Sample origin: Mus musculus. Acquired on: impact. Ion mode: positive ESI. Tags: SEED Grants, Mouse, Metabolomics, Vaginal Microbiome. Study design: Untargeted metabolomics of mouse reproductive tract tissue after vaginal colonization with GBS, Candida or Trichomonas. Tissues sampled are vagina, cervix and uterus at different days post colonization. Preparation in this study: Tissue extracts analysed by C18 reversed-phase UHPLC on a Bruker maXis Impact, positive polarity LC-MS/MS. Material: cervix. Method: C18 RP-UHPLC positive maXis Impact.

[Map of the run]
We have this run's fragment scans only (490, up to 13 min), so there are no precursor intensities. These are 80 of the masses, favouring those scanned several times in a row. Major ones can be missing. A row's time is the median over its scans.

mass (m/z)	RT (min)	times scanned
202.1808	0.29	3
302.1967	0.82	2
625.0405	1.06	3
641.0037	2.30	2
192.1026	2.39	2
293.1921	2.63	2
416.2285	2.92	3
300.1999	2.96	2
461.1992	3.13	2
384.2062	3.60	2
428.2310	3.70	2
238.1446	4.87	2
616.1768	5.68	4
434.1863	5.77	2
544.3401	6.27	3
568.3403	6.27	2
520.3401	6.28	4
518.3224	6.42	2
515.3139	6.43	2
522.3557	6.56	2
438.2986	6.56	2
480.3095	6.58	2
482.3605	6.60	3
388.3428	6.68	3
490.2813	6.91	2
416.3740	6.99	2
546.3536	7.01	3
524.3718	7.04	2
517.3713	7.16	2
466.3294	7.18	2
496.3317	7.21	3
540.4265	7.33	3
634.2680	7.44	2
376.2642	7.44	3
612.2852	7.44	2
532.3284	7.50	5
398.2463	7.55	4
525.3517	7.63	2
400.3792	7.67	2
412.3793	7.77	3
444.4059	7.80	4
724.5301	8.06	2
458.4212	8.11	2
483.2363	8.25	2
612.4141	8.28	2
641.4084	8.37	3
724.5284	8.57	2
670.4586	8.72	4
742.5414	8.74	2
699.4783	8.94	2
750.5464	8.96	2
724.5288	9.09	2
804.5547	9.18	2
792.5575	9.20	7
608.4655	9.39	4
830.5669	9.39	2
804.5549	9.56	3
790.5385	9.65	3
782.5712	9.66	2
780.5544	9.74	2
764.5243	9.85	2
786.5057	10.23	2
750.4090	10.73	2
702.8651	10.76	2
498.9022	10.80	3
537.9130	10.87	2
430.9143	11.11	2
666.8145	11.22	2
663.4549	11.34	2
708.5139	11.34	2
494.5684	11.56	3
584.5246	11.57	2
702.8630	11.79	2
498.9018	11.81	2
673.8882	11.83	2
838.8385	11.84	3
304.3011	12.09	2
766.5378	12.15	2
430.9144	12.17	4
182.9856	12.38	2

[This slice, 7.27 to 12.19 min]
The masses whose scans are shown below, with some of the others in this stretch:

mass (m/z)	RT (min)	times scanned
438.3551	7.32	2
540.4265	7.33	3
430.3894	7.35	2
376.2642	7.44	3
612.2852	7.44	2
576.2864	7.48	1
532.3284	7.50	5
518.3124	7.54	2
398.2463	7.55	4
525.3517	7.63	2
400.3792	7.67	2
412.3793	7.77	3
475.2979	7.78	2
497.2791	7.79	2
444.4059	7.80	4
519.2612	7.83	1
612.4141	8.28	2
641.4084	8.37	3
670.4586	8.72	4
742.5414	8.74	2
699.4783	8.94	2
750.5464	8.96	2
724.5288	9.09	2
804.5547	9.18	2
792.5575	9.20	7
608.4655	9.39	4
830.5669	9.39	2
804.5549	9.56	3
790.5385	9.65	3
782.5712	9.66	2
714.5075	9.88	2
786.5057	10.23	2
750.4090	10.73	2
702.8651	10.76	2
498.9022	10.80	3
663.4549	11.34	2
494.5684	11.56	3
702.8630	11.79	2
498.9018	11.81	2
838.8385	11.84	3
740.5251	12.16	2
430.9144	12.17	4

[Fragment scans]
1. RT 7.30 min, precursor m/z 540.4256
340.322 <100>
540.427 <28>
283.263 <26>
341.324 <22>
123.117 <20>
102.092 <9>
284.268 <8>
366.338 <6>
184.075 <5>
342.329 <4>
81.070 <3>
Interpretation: Likely formula C31H57NO6 ([M+H]+, ion C31H58NO6+). (p = 0.81). Likely class: Fatty Acyls.
Peak formulas, by exact mass:
102.092: C5H12NO+
123.117: C9H15+
340.322: C21H42NO2+
366.338: C23H44NO2+
540.427: precursor
Structure candidates for C31H57NO6 [M+H]+, most likely first:
CCCCCCCCCCCCCCCC(=O)OCCN1C(C)(C)CC(OC(=O)CCC(=O)O)CC1(C)C (in silico), p=0.23
something else, p=0.77

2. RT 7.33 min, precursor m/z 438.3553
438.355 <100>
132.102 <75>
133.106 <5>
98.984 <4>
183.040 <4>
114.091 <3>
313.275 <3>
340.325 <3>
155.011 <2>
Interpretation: Likely formula C24H49NO4 ([M+Na]+, ion C24H49NNaO4+). (p = 0.78).
Peak formulas, by exact mass:
114.091: C6H12NO+
132.102: C6H14NO2+
313.275: C19H37O3+
438.355: precursor
Structure candidates for C24H49NO4 [M+Na]+, most likely first:
CCCCCCCCCCCCCCCCCC(=O)OCCN(CCO)CCO, p=0.46
something else, p=0.54

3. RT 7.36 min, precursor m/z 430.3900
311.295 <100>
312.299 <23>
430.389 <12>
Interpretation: [M]+ of C25H52NO4; a weak lead is bis(2-hydroxyethyl)-methyl-(2-octadecanoyloxyethyl)azanium, CCCCCCCCCCCCCCCCCC(=O)OCC[N+](C)(CCO)CCO or something close to it. (p = 0.62).
Peak formulas, by exact mass:
311.295: C20H39O2+
430.389: precursor

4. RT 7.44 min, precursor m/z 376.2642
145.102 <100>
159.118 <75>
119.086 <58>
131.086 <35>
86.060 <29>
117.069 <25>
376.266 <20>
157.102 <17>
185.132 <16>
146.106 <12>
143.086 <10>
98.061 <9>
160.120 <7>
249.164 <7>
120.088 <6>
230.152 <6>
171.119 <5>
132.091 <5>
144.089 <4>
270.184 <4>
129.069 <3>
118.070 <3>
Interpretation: Likely formula C26H33NO ([M+H]+, ion C26H34NO+). (p = 0.88).
Peak formulas, by exact mass:
86.060: C4H8NO+
98.061: C5H8NO+
119.086: C9H11+
131.086: C10H11+
143.086: C11H11+
145.102: C11H13+
157.102: C12H13+
159.118: C12H15+
249.164: C19H21+
376.266: precursor

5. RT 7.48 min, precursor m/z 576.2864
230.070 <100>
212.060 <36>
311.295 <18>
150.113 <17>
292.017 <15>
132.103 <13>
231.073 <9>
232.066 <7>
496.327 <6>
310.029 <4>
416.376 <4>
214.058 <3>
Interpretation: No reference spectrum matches. No formula scored well. Low-mass fragments fit 150.113 C6H16NO3+, 132.103 C6H14NO2+.

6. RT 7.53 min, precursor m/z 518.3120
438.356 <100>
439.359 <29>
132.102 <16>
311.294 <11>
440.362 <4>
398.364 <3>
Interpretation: Likely formula C24H49NO7S ([M+Na]+, ion C24H49NNaO7S+). (p = 0.89).
Peak formulas, by exact mass:
132.102: C6H14NO2+
438.356: C24H49NNaO4+ (SO3 lost)
Structure candidates for C24H49NO7S [M+Na]+, most likely first:
CCCCCCCCCCCCCCCCCC(=O)OCCN(CCO)CCOS(=O)(=O)O (in silico), p=0.21
something else, p=0.79

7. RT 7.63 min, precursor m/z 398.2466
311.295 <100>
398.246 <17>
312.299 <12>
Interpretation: The ion is C26H33NNaO+. Another ion of the same compound would help confirm this. Much of the strong signal is not assigned to this ion.

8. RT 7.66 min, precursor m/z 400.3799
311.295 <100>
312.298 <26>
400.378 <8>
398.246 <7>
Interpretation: Tentative composition C24H50NO3+. (p = 0.86).
Peak formulas, by exact mass:
311.295: C20H39O2+ (C4H11NO lost)
400.378: precursor
Structure candidates for C24H50NO3 [M]+, most likely first:
2-hydroxyethyl-dimethyl-(2-octadecanoyloxyethyl)azanium, CCCCCCCCCCCCCCCCCC(=O)OCC[N+](C)(C)CCO, p=0.45
something else, p=0.55

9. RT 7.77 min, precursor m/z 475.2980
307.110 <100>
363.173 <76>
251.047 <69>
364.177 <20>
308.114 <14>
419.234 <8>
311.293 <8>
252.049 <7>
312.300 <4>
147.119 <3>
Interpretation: Likely formula C28H43O4P ([M+H]+, ion C28H44O4P+). (p = 0.90). Likely class: Organic phosphoric acids and derivatives.
Peak formulas, by exact mass:
307.110: C16H20O4P+
363.173: C20H28O4P+

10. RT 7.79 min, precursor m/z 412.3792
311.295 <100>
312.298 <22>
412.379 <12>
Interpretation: Tentative composition C25H50NO3+. (p = 0.74).
Peak formulas, by exact mass:
311.295: C20H39O2+
412.379: precursor
Structure candidates for C25H50NO3 [M]+, most likely first:
2-(4-methylmorpholin-4-ium-4-yl)ethyl octadecanoate, CCCCCCCCCCCCCCCCCC(=O)OCC[N+]1(C)CCOCC1, p=0.24
something else, p=0.76

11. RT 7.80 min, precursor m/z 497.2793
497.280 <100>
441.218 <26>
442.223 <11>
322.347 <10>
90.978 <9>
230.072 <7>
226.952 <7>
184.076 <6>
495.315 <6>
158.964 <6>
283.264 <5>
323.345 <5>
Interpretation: Comes out with scan 9, and together they fit one molecule, C28H43O4P, as [M+H]+ there and [M+Na]+ here. From this scan alone: [M+H]+ of C24H40N4O5S; best candidate, uncertain: Cc1c(C)c(S(=O)(=O)NC(N)=NCCCC(N)C(=O)OC(C)(C)C)c(C)c2c1OC(C)(C)CC2. A better scan would help confirm this. (p = 0.53).
Peak formulas, by exact mass:
158.964: C4HNO4S+•
230.072: C15H8N3+
283.264: C18H35O2+
441.218: C20H33N4O5S+ (C4H8 lost)
497.280: precursor
Structure candidates for C24H40N4O5S [M+H]+, most likely first:
Cc1c(C)c(S(=O)(=O)NC(N)=NCCCC(N)C(=O)OC(C)(C)C)c(C)c2c1OC(C)(C)CC2, p=0.53
something else, p=0.47

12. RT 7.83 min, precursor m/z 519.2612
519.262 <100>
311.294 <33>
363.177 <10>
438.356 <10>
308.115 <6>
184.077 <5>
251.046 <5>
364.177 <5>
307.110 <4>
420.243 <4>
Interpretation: Appears at about the same time as scan 11, and together they fit one molecule, C24H40N4O5S, as [M+H]+ there and [M+Na]+ here. Going by this scan only: Tentative composition C32H36N2NaO3+. Another ion of the same compound would help confirm this.

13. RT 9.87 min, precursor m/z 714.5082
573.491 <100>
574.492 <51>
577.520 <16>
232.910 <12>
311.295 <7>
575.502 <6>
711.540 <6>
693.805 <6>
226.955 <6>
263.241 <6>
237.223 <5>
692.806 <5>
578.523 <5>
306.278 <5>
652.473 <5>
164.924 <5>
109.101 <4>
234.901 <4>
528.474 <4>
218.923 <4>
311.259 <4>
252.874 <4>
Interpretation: phosphatidylethanolamine; PE 34:3; C39H72NO8P; [M+H]+. Sum composition; the individual chains are not resolved.
Peak formulas, by exact mass:
109.101: C8H13+
237.223: C16H29O+
311.295: C20H39O2+
573.491: C37H65O4+
577.520: C37H69O4+
652.473: C37H67NO6P+ (C2H6O2 lost)

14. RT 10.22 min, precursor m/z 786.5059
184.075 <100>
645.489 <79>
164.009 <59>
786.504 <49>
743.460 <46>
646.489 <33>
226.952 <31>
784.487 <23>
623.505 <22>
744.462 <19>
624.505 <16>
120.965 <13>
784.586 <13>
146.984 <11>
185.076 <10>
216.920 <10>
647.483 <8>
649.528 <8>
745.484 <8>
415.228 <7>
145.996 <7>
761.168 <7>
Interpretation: The ion is C43H74NNaO8P+. (p = 0.98). Likely class: Glycerophospholipids.
Peak formulas, by exact mass:
146.984: C4H4O4P+
164.009: C2H8NNaO4P+
786.504: precursor

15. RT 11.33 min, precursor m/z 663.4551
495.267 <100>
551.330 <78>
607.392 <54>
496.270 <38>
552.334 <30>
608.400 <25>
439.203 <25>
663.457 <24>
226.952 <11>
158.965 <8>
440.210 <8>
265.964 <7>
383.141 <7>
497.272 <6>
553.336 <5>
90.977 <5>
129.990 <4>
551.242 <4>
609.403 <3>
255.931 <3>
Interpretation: Level 2: Tris(2,4-di-tert-butylphenyl)phosphate | C42H63O4P | [M+H]+ | c1(C(C)(C)C)ccc(OP(=O)(Oc2ccc(C(C)(C)C)cc2C(C)(C)C)Oc2ccc(C(C)(C)C)cc2C(C)(C)C)c(C(C)(C)C)c1. Belongs to Organic acids and derivatives > Organic phosphoric acids and derivatives.
Peak formulas, by exact mass:
495.267: C30H40O4P+
551.330: C34H48O4P+
608.400: C38H57O4P+•
663.457: precursor

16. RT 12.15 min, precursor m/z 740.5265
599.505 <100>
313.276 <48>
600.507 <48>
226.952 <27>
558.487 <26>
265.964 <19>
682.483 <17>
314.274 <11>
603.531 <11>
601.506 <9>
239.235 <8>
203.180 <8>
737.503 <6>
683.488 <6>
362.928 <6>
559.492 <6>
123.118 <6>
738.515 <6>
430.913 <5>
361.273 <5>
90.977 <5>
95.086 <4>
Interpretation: Lipid: PE 36:4 (C41H74NO8P, [M+H]+). Sum composition; the individual chains are not resolved.
Peak formulas, by exact mass:
95.086: C7H11+
123.118: C9H15+
203.180: C15H23+
313.276: C19H37O3+
599.505: C39H67O4+
682.483: C38H69NO7P+ (C3H6O lost)

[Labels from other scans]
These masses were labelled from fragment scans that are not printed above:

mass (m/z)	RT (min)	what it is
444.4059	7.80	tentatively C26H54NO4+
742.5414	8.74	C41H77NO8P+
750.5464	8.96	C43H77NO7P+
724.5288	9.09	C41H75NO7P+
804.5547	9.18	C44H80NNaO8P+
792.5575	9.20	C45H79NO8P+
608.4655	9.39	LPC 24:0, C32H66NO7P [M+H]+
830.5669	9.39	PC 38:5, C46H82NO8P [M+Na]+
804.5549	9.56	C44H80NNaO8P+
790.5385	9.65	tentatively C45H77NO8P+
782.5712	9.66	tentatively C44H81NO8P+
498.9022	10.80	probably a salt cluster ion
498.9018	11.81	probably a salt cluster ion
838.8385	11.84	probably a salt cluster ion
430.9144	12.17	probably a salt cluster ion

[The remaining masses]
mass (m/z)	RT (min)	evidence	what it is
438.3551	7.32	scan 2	probably C24H49NO4 [M+Na]+
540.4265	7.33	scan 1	probably C31H57NO6 [M+H]+
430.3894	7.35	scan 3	tentatively bis(2-hydroxyethyl)-methyl-(2-octadecanoyloxyethyl)azanium or an isomer, C25H52NO4 [M]+, usually a lab contaminant
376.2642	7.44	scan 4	probably C26H33NO [M+H]+
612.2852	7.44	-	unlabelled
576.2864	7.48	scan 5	unlabelled
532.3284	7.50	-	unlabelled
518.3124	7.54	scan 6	probably C24H49NO7S [M+Na]+
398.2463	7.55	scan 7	probably C26H33NNaO+ (the spectrum may be mixed)
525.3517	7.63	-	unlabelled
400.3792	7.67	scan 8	tentatively C24H50NO3+
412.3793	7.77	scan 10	tentatively C25H50NO3+
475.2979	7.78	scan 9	probably C28H43O4P [M+H]+
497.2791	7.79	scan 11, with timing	tentatively Cc1c(C)c(S(=O)(=O)NC(N)=NCCCC(N)C(=O)OC(C)(C)C)c(C)c2c1OC(C)(C)CC2, C24H40N4O5S [M+H]+, though it may just be [M+Na]+ of the molecule that gives 475.2979 (C28H43O4P)
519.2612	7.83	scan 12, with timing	tentatively C32H36N2NaO3+, though it may just be [M+Na]+ of the molecule that gives 497.2791 (C24H40N4O5S)
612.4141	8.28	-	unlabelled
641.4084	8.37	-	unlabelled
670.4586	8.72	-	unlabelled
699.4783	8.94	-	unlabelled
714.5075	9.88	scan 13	PE 34:3, C39H72NO8P [M+H]+
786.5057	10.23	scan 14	C43H74NNaO8P+
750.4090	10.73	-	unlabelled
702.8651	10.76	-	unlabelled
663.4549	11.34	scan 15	putatively Tris(2,4-di-tert-butylphenyl)phosphate, C42H63O4P [M+H]+, usually a lab contaminant
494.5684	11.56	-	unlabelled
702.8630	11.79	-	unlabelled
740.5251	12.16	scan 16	PE 36:4, C41H74NO8P [M+H]+